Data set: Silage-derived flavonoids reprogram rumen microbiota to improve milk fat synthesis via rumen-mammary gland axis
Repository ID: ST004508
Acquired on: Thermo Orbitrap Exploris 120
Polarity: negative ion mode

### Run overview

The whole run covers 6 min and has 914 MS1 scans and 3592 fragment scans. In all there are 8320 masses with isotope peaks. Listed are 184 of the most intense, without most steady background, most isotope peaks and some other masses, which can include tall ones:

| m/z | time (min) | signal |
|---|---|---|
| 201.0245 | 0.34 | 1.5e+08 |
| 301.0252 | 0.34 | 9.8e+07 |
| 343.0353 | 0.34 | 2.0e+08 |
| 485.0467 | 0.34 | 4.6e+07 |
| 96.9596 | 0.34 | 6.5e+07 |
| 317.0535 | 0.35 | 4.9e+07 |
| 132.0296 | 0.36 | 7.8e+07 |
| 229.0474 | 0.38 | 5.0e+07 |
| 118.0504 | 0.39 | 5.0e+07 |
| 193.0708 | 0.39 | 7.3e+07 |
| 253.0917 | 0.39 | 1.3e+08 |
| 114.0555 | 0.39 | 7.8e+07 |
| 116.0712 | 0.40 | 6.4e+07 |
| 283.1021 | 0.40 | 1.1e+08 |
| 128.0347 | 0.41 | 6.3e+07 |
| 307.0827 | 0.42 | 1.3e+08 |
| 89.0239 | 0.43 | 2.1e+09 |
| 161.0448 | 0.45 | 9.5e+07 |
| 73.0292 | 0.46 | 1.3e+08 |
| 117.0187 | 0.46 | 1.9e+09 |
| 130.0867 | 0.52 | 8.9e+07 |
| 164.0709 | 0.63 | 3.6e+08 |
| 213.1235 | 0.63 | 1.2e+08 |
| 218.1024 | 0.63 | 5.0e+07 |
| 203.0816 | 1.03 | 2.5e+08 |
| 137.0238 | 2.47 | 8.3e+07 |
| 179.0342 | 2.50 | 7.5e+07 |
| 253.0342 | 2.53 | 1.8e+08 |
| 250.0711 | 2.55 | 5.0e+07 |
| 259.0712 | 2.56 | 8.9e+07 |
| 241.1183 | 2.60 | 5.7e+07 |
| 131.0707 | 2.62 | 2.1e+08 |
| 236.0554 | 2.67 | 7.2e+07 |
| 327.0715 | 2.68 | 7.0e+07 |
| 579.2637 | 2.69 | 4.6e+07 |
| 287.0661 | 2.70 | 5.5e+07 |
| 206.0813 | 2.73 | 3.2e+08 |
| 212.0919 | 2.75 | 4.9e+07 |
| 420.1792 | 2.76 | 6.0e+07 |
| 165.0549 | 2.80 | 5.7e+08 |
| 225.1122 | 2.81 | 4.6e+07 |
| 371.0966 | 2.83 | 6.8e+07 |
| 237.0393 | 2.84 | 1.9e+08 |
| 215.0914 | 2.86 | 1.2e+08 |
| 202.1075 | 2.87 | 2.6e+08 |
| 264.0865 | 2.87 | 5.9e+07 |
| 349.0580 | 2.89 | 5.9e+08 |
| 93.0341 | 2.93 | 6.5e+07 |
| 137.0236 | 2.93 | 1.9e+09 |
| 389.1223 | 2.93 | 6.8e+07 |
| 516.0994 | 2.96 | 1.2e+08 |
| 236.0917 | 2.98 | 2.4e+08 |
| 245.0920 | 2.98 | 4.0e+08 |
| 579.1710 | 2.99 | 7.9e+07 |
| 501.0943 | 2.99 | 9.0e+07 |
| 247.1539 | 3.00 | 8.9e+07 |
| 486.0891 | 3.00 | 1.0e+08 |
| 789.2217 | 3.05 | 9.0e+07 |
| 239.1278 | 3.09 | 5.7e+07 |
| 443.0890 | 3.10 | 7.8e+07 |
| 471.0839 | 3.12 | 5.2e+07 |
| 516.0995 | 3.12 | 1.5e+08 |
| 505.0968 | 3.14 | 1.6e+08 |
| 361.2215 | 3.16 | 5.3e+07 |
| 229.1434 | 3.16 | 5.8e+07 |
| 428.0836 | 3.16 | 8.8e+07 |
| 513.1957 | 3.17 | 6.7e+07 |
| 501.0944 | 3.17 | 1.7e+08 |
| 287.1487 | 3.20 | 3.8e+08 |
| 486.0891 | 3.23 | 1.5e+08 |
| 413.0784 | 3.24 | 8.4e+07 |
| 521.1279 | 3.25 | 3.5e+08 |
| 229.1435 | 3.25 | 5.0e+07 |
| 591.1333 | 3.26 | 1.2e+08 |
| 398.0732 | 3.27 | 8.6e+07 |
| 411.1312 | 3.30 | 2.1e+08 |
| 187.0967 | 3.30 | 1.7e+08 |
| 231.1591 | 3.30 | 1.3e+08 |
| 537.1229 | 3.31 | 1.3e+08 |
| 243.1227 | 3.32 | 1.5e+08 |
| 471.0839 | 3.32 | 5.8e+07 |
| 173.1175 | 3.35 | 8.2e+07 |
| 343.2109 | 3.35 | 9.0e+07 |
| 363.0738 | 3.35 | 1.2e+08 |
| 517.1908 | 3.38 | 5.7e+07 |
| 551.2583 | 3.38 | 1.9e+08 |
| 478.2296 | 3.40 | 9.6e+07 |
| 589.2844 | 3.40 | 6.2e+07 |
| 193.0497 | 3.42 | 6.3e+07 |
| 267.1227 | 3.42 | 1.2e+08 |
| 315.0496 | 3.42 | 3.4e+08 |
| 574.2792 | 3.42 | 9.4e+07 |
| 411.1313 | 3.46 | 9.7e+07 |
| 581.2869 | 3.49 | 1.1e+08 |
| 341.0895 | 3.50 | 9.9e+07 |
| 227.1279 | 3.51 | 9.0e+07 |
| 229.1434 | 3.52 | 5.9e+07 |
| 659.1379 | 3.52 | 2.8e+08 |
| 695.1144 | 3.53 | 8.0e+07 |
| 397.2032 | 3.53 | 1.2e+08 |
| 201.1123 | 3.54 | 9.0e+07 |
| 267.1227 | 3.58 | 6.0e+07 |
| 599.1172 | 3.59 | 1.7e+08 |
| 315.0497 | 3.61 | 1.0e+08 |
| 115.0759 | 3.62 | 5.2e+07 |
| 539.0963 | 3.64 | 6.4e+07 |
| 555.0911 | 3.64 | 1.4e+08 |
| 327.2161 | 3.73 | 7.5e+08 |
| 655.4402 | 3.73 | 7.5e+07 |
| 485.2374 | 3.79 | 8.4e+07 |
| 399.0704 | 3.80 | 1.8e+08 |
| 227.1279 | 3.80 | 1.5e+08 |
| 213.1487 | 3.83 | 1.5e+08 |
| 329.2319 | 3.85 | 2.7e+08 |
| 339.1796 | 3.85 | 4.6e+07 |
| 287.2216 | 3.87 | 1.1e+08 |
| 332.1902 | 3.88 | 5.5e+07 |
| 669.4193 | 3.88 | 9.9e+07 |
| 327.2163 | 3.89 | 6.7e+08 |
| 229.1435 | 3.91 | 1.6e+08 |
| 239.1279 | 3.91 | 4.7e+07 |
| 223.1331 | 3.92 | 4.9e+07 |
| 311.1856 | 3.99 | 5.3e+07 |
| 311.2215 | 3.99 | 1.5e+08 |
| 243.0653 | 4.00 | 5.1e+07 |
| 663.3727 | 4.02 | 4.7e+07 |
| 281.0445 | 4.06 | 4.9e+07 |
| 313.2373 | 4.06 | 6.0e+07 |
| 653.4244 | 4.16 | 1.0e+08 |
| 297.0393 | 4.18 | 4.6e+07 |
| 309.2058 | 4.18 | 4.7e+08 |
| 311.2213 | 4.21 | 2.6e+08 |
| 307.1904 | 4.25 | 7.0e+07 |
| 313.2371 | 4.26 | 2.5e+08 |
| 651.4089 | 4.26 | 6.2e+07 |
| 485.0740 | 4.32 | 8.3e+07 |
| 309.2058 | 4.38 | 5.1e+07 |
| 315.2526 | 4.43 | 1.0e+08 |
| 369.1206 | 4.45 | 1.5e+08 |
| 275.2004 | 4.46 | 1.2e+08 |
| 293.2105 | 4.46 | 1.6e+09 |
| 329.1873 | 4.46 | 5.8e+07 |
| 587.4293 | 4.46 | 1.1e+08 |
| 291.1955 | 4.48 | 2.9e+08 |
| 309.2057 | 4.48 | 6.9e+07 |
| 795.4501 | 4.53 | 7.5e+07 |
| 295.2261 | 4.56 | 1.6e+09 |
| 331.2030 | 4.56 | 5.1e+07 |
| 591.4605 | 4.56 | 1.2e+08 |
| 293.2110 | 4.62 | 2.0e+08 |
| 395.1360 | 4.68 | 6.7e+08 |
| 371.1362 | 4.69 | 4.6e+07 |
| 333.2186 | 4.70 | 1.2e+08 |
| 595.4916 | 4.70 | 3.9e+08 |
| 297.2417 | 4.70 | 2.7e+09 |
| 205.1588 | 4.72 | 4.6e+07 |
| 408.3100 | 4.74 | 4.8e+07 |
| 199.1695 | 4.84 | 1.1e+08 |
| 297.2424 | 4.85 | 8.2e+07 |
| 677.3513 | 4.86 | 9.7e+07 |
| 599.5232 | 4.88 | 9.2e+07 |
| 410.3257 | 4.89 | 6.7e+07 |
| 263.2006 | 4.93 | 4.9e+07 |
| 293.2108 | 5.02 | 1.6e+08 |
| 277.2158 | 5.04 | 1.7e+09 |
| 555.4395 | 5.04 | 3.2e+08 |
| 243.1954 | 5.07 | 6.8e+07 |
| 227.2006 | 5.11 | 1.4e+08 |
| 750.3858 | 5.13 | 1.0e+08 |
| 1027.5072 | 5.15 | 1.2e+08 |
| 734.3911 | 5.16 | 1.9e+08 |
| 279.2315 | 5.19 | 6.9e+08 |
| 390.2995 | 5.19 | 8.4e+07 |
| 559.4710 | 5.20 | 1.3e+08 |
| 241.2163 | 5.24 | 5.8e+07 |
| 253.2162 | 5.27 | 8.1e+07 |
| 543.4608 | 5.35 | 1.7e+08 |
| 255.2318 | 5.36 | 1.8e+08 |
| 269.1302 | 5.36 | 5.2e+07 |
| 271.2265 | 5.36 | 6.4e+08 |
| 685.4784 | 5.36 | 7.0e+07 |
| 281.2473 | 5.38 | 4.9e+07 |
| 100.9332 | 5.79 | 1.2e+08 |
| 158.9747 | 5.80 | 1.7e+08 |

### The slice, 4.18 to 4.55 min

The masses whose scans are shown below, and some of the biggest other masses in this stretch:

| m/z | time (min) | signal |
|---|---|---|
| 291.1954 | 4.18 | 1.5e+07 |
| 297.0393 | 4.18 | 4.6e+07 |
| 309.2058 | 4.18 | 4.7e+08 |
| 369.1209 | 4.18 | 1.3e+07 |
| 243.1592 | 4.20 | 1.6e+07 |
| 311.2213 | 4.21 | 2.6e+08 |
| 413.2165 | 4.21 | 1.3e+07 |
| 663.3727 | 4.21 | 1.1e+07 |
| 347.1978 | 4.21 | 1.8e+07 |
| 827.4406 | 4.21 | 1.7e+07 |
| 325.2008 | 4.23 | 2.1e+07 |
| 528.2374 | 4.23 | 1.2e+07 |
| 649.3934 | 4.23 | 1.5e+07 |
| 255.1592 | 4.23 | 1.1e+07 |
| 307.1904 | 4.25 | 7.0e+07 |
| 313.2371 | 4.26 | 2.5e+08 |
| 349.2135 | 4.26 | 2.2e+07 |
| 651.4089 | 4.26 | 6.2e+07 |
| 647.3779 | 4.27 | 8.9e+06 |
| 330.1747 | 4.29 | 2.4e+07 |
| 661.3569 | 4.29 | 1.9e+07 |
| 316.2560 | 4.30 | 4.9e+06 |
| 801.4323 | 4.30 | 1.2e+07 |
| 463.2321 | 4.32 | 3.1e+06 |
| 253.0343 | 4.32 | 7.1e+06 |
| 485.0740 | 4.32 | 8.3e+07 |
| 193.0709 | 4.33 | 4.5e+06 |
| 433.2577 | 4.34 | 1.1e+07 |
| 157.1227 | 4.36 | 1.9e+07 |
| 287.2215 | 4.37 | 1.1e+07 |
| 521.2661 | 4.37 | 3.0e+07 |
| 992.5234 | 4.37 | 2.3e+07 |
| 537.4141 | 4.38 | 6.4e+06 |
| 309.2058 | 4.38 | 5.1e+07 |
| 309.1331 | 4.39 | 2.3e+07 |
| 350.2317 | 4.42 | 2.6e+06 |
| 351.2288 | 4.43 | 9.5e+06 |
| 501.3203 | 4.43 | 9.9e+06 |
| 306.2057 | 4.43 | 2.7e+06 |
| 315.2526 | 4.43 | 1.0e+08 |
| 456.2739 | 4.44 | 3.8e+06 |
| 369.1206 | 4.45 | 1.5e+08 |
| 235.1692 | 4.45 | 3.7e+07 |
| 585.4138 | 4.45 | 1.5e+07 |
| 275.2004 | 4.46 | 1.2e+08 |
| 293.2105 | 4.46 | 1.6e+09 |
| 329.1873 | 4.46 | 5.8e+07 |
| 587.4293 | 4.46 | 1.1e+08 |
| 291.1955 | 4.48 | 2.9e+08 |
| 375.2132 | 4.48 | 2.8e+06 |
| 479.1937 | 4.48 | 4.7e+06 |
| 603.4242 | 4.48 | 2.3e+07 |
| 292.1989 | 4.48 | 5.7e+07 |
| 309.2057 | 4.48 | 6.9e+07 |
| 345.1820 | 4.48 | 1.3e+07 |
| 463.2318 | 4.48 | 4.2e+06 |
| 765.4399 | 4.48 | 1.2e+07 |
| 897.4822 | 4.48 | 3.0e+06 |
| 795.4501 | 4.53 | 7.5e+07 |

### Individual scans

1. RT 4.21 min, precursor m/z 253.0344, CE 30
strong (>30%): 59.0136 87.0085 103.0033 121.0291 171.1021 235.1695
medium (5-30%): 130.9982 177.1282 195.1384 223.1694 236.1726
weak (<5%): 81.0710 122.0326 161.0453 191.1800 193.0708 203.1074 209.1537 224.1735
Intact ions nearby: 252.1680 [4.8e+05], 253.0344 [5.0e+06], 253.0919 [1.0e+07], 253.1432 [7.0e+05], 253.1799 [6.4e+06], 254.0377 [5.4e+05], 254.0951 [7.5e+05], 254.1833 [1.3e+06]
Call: Ion C11H9O7-, likely [M-H]- of C11H10O7; structure open.
Assigned peaks: 59.0136 C2H3O2- | 87.0085 C3H3O3- | 103.0033 C3H3O4- | 121.0291 C7H5O2- | 130.9982 C4H3O5-
Structure candidates for C11H10O7 [M-H]-, most likely first: Benzoyl meso-tartaric acid, O=C(OC(C(=O)O)C(O)C(=O)O)c1ccccc1 (0.21) | 4-benzoyloxy-2,3-dihydroxy-4-oxobutanoic acid, O=C(OC(=O)C(O)C(O)C(=O)O)c1ccccc1 (0.05) | not listed (0.74)

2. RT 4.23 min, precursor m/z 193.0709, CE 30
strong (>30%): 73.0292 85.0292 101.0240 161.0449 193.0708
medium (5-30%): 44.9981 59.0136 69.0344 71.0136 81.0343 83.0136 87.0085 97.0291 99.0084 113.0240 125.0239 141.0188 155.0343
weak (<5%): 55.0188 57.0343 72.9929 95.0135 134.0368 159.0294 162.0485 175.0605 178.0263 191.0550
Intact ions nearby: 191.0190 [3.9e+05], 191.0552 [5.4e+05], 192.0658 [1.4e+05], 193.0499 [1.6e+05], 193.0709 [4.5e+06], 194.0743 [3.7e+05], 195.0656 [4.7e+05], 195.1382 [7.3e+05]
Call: Tentative: Quebrachitol (C7H14O6, [M-H]-), COC1C(O)C(O)C(O)C(O)C1O, or a close isomer. Compound class: Organic oxygen compounds / Organooxygen compounds.
Assigned peaks: 55.0188 C3H3O- | 57.0343 C3H5O- | 59.0136 C2H3O2- | 69.0344 C4H5O- | 71.0136 C3H3O2- | 72.9929 C2HO3- | 73.0292 C3H5O2- | 81.0343 C5H5O- | 83.0136 C4H3O2- | 85.0292 C4H5O2- | 87.0085 C3H3O3- | 95.0135 C5H3O2- | 97.0291 C5H5O2- | 99.0084 C4H3O3- | 101.0240 C4H5O3- | 113.0240 C5H5O3- | 125.0239 C6H5O3- | 141.0188 C6H5O4- | 159.0294 C6H7O5- | 161.0449 C6H9O5- | 175.0605 C7H11O5- | 193.0708 C7H13O6- precursor

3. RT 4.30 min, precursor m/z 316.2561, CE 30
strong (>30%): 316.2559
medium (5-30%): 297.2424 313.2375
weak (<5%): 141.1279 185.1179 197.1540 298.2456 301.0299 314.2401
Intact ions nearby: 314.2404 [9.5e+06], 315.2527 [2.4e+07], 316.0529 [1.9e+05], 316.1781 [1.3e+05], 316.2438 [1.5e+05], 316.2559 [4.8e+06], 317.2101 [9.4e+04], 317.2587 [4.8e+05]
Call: Tentatively 9,10-Dihydroxystearic acid, CCCCCCCCC(O)C(O)CCCCCCCC(=O)O or a related isomer (C18H36O4, [M-H]-). The selected precursor is its M+1 isotope peak.

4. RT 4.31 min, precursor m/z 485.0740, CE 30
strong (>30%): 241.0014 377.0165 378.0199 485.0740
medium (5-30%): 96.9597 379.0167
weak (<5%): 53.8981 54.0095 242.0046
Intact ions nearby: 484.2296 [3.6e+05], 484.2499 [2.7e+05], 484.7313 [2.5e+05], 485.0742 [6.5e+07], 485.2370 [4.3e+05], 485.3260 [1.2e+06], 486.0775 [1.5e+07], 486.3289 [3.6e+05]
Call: Ion C20H21O12S-, likely [M-H]- of C20H22O12S; structure open.
Assigned peaks: 96.9597 HO4S- | 241.0014 C6H9O8S- | 377.0165 C13H13O11S- | 485.0740 C20H21O12S- precursor

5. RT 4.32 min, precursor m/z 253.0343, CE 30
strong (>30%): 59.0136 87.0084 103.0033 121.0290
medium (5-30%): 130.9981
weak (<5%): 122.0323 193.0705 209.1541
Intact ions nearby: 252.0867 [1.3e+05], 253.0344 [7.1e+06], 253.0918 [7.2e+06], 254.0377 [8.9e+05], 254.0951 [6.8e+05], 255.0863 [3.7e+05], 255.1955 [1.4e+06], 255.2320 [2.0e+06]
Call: The ion is C11H9O7-. Class: Benzene and substituted derivatives.
Assigned peaks: 59.0136 C2H3O2- | 87.0084 C3H3O3- | 103.0033 C3H3O4- | 121.0290 C7H5O2- | 130.9981 C4H3O5-

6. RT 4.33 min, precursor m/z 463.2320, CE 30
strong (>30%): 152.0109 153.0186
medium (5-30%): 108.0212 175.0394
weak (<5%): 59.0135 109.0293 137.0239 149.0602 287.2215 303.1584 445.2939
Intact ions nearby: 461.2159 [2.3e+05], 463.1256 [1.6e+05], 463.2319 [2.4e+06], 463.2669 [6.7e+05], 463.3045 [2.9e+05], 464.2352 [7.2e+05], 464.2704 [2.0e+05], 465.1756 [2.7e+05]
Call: Tentative composition C25H35O8-.
Assigned peaks: 152.0109 C7H4O4-• | 153.0186 C7H5O4- | 175.0394 C10H7O3-

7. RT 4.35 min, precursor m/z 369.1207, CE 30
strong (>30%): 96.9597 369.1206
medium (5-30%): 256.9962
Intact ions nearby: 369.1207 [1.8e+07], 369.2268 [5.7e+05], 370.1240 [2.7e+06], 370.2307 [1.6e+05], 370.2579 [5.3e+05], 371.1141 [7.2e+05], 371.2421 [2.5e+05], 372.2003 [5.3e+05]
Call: Tentative composition C14H25O9S-.
Assigned peaks: 96.9597 HO4S- | 256.9962 C6H9O9S- | 369.1206 C14H25O9S- precursor

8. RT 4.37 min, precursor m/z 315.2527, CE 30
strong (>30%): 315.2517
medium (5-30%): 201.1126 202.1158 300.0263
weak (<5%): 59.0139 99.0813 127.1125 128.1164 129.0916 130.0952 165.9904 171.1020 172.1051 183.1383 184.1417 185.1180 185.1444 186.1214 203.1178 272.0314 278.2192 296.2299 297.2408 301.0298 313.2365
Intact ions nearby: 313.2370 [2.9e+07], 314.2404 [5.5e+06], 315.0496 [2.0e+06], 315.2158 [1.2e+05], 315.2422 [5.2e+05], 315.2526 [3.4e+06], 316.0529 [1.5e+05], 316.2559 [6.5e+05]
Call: The ion is C18H35O4-.

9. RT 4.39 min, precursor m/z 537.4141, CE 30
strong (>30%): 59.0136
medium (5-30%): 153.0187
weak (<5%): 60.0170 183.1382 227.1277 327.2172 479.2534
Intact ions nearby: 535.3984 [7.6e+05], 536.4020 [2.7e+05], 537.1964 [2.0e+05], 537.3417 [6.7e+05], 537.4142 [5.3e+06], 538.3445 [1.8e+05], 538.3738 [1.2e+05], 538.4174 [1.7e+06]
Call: Formula only (level 4): ion C32H57O6-; adduct uncertain.
Assigned peaks: 59.0136 C2H3O2- | 153.0187 C7H5O4- | 183.1382 C11H19O2-

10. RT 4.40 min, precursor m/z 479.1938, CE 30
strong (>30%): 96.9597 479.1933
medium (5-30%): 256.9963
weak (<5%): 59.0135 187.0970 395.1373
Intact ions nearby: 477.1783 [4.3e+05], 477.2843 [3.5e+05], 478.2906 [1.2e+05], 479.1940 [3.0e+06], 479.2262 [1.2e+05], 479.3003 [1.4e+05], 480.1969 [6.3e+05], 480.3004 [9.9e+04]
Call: Ion C21H35O10S-, likely [M-H]- of C21H36O10S; structure open.
Assigned peaks: 96.9597 HO4S- | 256.9963 C6H9O9S- | 479.1933 C21H35O10S- precursor

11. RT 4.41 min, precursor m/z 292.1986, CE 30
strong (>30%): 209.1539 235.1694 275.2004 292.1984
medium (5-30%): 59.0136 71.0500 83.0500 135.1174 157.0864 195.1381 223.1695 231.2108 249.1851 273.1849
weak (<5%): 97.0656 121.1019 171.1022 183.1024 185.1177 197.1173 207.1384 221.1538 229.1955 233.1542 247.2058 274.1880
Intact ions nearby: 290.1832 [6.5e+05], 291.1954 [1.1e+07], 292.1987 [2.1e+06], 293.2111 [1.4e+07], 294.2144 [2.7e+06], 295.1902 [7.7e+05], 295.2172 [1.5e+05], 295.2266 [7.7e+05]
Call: Low-mass fragments fit 135.1174 C10H15-, 83.0500 C5H7O-, 71.0500 C4H7O-, 59.0136 C2H3O2-. No confident formula. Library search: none.

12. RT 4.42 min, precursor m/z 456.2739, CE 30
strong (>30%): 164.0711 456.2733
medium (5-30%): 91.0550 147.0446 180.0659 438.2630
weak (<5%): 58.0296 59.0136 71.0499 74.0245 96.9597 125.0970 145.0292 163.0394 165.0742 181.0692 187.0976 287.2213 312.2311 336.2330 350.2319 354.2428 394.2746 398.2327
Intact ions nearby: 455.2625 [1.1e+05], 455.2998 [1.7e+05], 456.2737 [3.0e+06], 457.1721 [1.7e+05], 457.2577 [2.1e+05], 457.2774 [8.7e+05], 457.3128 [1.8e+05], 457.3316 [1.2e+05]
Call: Ion C27H38NO5-, likely [M-H]- of C27H39NO5; structure open. Class: Carboxylic acids and derivatives.
Assigned peaks: 58.0296 C2H4NO- | 59.0136 C2H3O2- | 91.0550 C7H7- | 147.0446 C9H7O2- | 163.0394 C9H7O3- | 164.0711 C9H10NO2- | 180.0659 C9H10NO3- | 354.2428 C23H32NO2- | 394.2746 C26H36NO2- | 438.2630 C27H36NO4- | 456.2733 C27H38NO5- precursor

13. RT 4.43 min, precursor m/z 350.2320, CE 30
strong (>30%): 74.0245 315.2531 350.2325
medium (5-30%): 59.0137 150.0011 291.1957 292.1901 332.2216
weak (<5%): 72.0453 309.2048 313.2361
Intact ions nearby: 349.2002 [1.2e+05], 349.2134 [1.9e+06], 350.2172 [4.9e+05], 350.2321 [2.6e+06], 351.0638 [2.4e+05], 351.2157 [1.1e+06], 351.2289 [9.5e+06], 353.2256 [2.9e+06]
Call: The ion is C20H32NO4-. Class: Carboxylic acids and derivatives.
Assigned peaks: 59.0137 C2H3O2- | 74.0245 C2H4NO2- | 291.1957 C18H27O3- | 292.1901 C17H26NO3- | 332.2216 C20H30NO3- | 350.2325 C20H32NO4- precursor

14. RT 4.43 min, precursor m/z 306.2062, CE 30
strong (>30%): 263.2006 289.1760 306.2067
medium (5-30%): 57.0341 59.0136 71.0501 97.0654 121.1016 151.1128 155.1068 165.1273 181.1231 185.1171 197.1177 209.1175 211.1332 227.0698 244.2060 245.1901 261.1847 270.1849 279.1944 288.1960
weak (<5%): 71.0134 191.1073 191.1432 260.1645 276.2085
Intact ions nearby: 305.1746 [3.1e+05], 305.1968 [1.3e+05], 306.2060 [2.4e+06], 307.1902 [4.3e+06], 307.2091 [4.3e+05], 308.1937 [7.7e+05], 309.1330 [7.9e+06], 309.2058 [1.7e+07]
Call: Ion C18H28NO3-, likely [M-H]- of C18H29NO3; structure open.
Assigned peaks: 57.0341 C3H5O- | 59.0136 C2H3O2- | 71.0134 C3H3O2- | 71.0501 C4H7O- | 97.0654 C6H9O- | 121.1016 C9H13- | 151.1128 C10H15O- | 155.1068 C9H15O2- | 165.1273 C11H17O- | 181.1231 C11H17O2- | 185.1171 C10H17O3- | 191.1073 C12H15O2- | 191.1432 C13H19O- | 197.1177 C11H17O3- | 209.1175 C12H17O3- | 211.1332 C12H19O3- | 244.2060 C17H26N- | 245.1901 C17H25O- | 260.1645 C16H22NO2- | 261.1847 C17H25O2- | 263.2006 C17H27O2- | 270.1849 C18H24NO- | 288.1960 C18H26NO2- | 306.2067 C18H28NO3- precursor

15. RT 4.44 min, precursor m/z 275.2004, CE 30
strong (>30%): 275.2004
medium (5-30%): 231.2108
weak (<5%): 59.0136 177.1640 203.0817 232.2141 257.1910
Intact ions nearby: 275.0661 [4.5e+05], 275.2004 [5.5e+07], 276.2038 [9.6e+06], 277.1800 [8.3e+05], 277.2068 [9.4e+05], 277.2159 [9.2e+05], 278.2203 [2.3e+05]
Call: The ion is C18H27O2-. Class: Fatty Acyls.
Assigned peaks: 59.0136 C2H3O2- | 177.1640 C13H21- | 231.2108 C17H27- | 257.1910 C18H25O- | 275.2004 C18H27O2- precursor

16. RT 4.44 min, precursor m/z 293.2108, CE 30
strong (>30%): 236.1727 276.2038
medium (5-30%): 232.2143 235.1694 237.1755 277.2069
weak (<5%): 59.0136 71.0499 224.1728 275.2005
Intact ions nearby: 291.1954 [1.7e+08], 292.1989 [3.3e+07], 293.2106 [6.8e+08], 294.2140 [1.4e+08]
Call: The ion is C18H29O3-. Much of the strong signal is not assigned to this ion.

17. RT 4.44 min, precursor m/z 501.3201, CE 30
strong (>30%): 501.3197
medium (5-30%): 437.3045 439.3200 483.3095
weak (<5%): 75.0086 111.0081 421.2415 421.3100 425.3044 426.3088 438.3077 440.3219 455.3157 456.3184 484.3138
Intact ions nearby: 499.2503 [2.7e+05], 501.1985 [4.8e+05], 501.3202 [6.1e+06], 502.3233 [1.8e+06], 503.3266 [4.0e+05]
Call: The ion is C30H45O6-.
Assigned peaks: 75.0086 C2H3O3- | 111.0081 C5H3O3- | 421.3100 C29H41O2- | 425.3044 C28H41O3- | 437.3045 C29H41O3- | 439.3200 C29H43O3- | 455.3157 C29H43O4- | 483.3095 C30H43O5- | 501.3197 C30H45O6- precursor

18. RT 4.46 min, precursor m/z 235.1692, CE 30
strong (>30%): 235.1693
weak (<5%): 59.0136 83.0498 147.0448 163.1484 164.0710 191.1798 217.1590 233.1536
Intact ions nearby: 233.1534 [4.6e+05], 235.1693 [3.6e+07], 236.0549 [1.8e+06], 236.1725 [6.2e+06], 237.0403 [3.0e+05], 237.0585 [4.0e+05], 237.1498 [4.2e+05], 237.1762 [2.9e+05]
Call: Elutes with scan 16, which has this ion among its fragments, so it may be a piece formed before the scan. Going by this scan only: The ion is C15H23O2-. Class: Fatty Acyls.
Assigned peaks: 59.0136 C2H3O2- | 83.0498 C5H7O- | 163.1484 C12H19- | 191.1798 C14H23- | 217.1590 C15H21O- | 235.1693 C15H23O2- precursor

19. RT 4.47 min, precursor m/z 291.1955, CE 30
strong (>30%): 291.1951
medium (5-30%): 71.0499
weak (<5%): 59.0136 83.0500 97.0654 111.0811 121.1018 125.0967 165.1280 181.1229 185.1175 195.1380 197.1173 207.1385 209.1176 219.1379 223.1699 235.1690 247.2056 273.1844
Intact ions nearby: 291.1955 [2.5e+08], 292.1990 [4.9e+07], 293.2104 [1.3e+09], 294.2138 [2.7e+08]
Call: The ion is C18H27O3-. Class: Fatty Acyls.
Assigned peaks: 59.0136 C2H3O2- | 71.0499 C4H7O- | 83.0500 C5H7O- | 97.0654 C6H9O- | 111.0811 C7H11O- | 121.1018 C9H13- | 125.0967 C8H13O- | 165.1280 C11H17O- | 181.1229 C11H17O2- | 185.1175 C10H17O3- | 195.1380 C12H19O2- | 197.1173 C11H17O3- | 207.1385 C13H19O2- | 209.1176 C12H17O3- | 219.1379 C14H19O2- | 223.1699 C14H23O2- | 235.1690 C15H23O2- | 247.2056 C17H27O- | 273.1844 C18H25O2- | 291.1951 C18H27O3- precursor

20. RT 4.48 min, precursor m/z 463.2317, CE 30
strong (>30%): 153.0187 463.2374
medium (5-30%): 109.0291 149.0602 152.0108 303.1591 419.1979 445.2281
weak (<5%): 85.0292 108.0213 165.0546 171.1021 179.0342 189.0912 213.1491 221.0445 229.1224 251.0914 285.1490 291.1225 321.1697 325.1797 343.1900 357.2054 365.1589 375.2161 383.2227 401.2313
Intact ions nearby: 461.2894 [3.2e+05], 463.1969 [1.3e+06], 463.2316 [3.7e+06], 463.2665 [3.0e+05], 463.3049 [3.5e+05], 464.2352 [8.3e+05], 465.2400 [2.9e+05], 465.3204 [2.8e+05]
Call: Candidate ion formulas, none certain: C25H35O8-, score 0.90. If right, neutral C25H36O8, [M-H]-. If C25H35O8-: fragments: 401.2313 C24H33O5-, 375.2161 C22H31O5-, 365.1589 C19H25O7-, 357.2054 C22H29O4-, 343.1900 C21H27O4-, 325.1797 C21H25O3-, 321.1697 C18H25O5-, 303.1591 C18H23O4-, 291.1225 C16H19O5-, 285.1490 C18H21O3-, 251.0914 C13H15O5-, 229.1224 C15H17O2-, 221.0445 C11H9O5-, 213.1491 C12H21O3-, 189.0912 C12H13O2-, 179.0342 C9H7O4-, 171.1021 C9H15O3-, 165.0546 C9H9O3-, 153.0187 C7H5O4-, 149.0602 C9H9O2-, 109.0291 C6H5O2-, 85.0292 C4H5O2-. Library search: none.

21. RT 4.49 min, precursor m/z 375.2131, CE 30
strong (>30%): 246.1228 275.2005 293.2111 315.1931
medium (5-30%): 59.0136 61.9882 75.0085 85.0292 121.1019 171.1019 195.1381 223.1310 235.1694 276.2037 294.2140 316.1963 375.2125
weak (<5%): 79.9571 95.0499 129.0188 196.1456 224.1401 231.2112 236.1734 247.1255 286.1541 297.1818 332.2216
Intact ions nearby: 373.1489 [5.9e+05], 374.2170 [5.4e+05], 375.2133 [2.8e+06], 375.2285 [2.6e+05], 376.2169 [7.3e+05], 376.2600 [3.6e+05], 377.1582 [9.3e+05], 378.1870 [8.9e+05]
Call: Appears at about the same time as scan 16, and the two masses fit one molecule, C18H30O3, as [M-H]- there and [M-H+CH3COONa]- here. Going by this scan only: Precursor loses C2H4O2 to 315.1931. Low-mass fragments fit 171.1019 C9H15O3-, 121.1019 C9H13-, 85.0292 C4H5O2-, 75.0085 C2H3O3-, 59.0136 C2H3O2-. No confident formula. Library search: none.

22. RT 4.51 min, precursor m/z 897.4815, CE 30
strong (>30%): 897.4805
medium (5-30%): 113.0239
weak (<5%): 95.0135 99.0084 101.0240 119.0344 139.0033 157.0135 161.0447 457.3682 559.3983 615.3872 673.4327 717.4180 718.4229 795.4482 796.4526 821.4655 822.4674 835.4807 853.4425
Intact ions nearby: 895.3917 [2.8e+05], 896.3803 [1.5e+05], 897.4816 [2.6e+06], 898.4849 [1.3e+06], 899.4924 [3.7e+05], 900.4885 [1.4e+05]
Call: Tentative composition C46H73O17-.
Assigned peaks: 95.0135 C5H3O2- | 99.0084 C4H3O3- | 101.0240 C4H5O3- | 113.0239 C5H5O3- | 119.0344 C4H7O4- | 157.0135 C6H5O5- | 161.0447 C6H9O5- | 457.3682 C30H49O3- | 559.3983 C34H55O6- | 615.3872 C36H55O8- | 717.4180 C40H61O11- | 795.4482 C42H67O14- | 821.4655 C44H69O14- | 835.4807 C45H71O14- | 897.4805 C46H73O17- precursor

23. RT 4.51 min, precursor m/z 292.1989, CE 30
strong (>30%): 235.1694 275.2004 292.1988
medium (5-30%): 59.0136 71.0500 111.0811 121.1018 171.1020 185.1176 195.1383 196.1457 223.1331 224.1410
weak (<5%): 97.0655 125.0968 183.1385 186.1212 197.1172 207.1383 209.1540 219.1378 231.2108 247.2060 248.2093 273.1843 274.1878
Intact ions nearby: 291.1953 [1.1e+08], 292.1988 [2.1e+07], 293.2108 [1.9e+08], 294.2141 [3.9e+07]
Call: Low-mass fragments fit 121.1018 C9H13-, 111.0811 C7H11O-, 71.0500 C4H7O-, 59.0136 C2H3O2-. No confident formula. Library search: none.

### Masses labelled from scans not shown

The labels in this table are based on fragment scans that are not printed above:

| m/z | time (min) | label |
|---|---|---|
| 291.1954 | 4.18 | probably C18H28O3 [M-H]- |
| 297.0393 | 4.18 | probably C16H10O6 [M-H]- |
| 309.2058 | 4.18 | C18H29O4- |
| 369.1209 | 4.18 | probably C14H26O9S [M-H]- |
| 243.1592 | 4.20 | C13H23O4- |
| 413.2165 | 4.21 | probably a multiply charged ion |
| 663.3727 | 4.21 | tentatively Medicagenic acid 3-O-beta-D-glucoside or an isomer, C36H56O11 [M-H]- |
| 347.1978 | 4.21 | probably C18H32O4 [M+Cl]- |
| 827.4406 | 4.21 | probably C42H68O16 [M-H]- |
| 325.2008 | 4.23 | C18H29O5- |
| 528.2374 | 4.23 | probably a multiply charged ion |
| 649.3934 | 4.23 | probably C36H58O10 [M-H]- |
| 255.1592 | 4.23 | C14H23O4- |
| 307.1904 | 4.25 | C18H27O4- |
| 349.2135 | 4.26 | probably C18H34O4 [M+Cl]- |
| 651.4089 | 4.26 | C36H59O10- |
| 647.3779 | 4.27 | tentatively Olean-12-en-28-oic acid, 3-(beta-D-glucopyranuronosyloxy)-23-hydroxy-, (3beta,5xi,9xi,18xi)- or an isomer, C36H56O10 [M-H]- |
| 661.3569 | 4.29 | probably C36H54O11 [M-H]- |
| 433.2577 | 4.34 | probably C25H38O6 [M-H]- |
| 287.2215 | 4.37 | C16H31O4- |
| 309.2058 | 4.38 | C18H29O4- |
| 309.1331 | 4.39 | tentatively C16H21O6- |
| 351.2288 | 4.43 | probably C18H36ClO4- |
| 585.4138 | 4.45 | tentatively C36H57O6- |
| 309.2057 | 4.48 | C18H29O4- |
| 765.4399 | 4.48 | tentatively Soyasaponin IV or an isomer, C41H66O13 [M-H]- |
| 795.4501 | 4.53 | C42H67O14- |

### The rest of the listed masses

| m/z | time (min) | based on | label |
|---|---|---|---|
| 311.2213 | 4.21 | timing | probably [M-H]- of the molecule that gives 347.1978 (C18H32O4) |
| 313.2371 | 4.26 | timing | probably [M-H]- of the molecule that gives 349.2135 (C18H34O4) |
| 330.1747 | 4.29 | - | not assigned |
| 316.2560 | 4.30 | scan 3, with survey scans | probably an isotope peak of 315.2527 |
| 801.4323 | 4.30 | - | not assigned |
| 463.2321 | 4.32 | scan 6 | tentatively C25H35O8- |
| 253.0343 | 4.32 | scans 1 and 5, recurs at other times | probably C11H10O7 [M-H]- (perhaps background, or a peak's tail) |
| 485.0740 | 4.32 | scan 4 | probably C20H22O12S [M-H]- |
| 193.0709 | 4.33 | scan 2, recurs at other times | tentatively Quebrachitol or an isomer, C7H14O6 [M-H]- (perhaps background, or a peak's tail) |
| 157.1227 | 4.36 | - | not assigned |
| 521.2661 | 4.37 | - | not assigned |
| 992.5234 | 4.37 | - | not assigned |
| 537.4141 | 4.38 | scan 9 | C32H57O6- |
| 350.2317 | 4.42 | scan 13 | C20H32NO4- |
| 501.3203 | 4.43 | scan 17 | C30H45O6- |
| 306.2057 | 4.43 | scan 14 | probably C18H29NO3 [M-H]- |
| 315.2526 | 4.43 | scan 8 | probably C18H35O4- |
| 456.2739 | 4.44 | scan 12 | probably C27H39NO5 [M-H]- |
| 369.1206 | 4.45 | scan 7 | tentatively C14H25O9S- |
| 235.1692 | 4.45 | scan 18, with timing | C15H23O2-, probably an in-source fragment of the molecule that gives 293.2105 (C18H30O3) |
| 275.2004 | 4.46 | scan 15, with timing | probably [M-H-H2O]- of the molecule that gives 293.2105 (C18H30O3) |
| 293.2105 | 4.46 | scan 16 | probably C18H29O3- (the spectrum may be mixed), which with 329.1873, 375.2132, 275.2004, 587.4293 and 235.1692 fits [M-H]- of C18H30O3 |
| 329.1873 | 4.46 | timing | probably [M+Cl]- of the molecule that gives 293.2105 (C18H30O3) |
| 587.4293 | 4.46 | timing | probably [2M-H]- of the molecule that gives 293.2105 (C18H30O3) |
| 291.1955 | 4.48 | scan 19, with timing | probably [M-H-H2O]- of the molecule that gives 309.2057 (C18H30O4) |
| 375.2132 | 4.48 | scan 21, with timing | probably [M-H+CH3COONa]- of the molecule that gives 293.2105 (C18H30O3) |
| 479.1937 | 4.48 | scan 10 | probably C21H36O10S [M-H]- |
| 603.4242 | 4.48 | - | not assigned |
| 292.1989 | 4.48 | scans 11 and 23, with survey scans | probably an isotope peak of 291.1955 |
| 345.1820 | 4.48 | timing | probably [M+Cl]- of the molecule that gives 309.2057 (C18H30O4) |
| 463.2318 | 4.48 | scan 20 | not assigned |
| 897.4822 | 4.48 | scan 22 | tentatively C46H73O17- |

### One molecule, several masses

- At 4.21 min, 2 masses probably come from one molecule, C18H32O4: 347.1978 [M+Cl]- and 311.2213 [M-H]-.
- At 4.26 min, 2 masses probably come from one molecule, C18H34O4: 349.2135 [M+Cl]- and 313.2371 [M-H]-.
- At 4.46 min, 6 masses probably come from one molecule, C18H30O3: 293.2105 [M-H]-, 329.1873 [M+Cl]-, 375.2132 [M-H+CH3COONa]-, 275.2004 [M-H-H2O]-, 587.4293 [2M-H]- and 235.1692 fragment.
- At 4.48 min, 3 masses probably come from one molecule, C18H30O4: 309.2057 [M-H]-, 345.1820 [M+Cl]- and 291.1955 [M-H-H2O]-.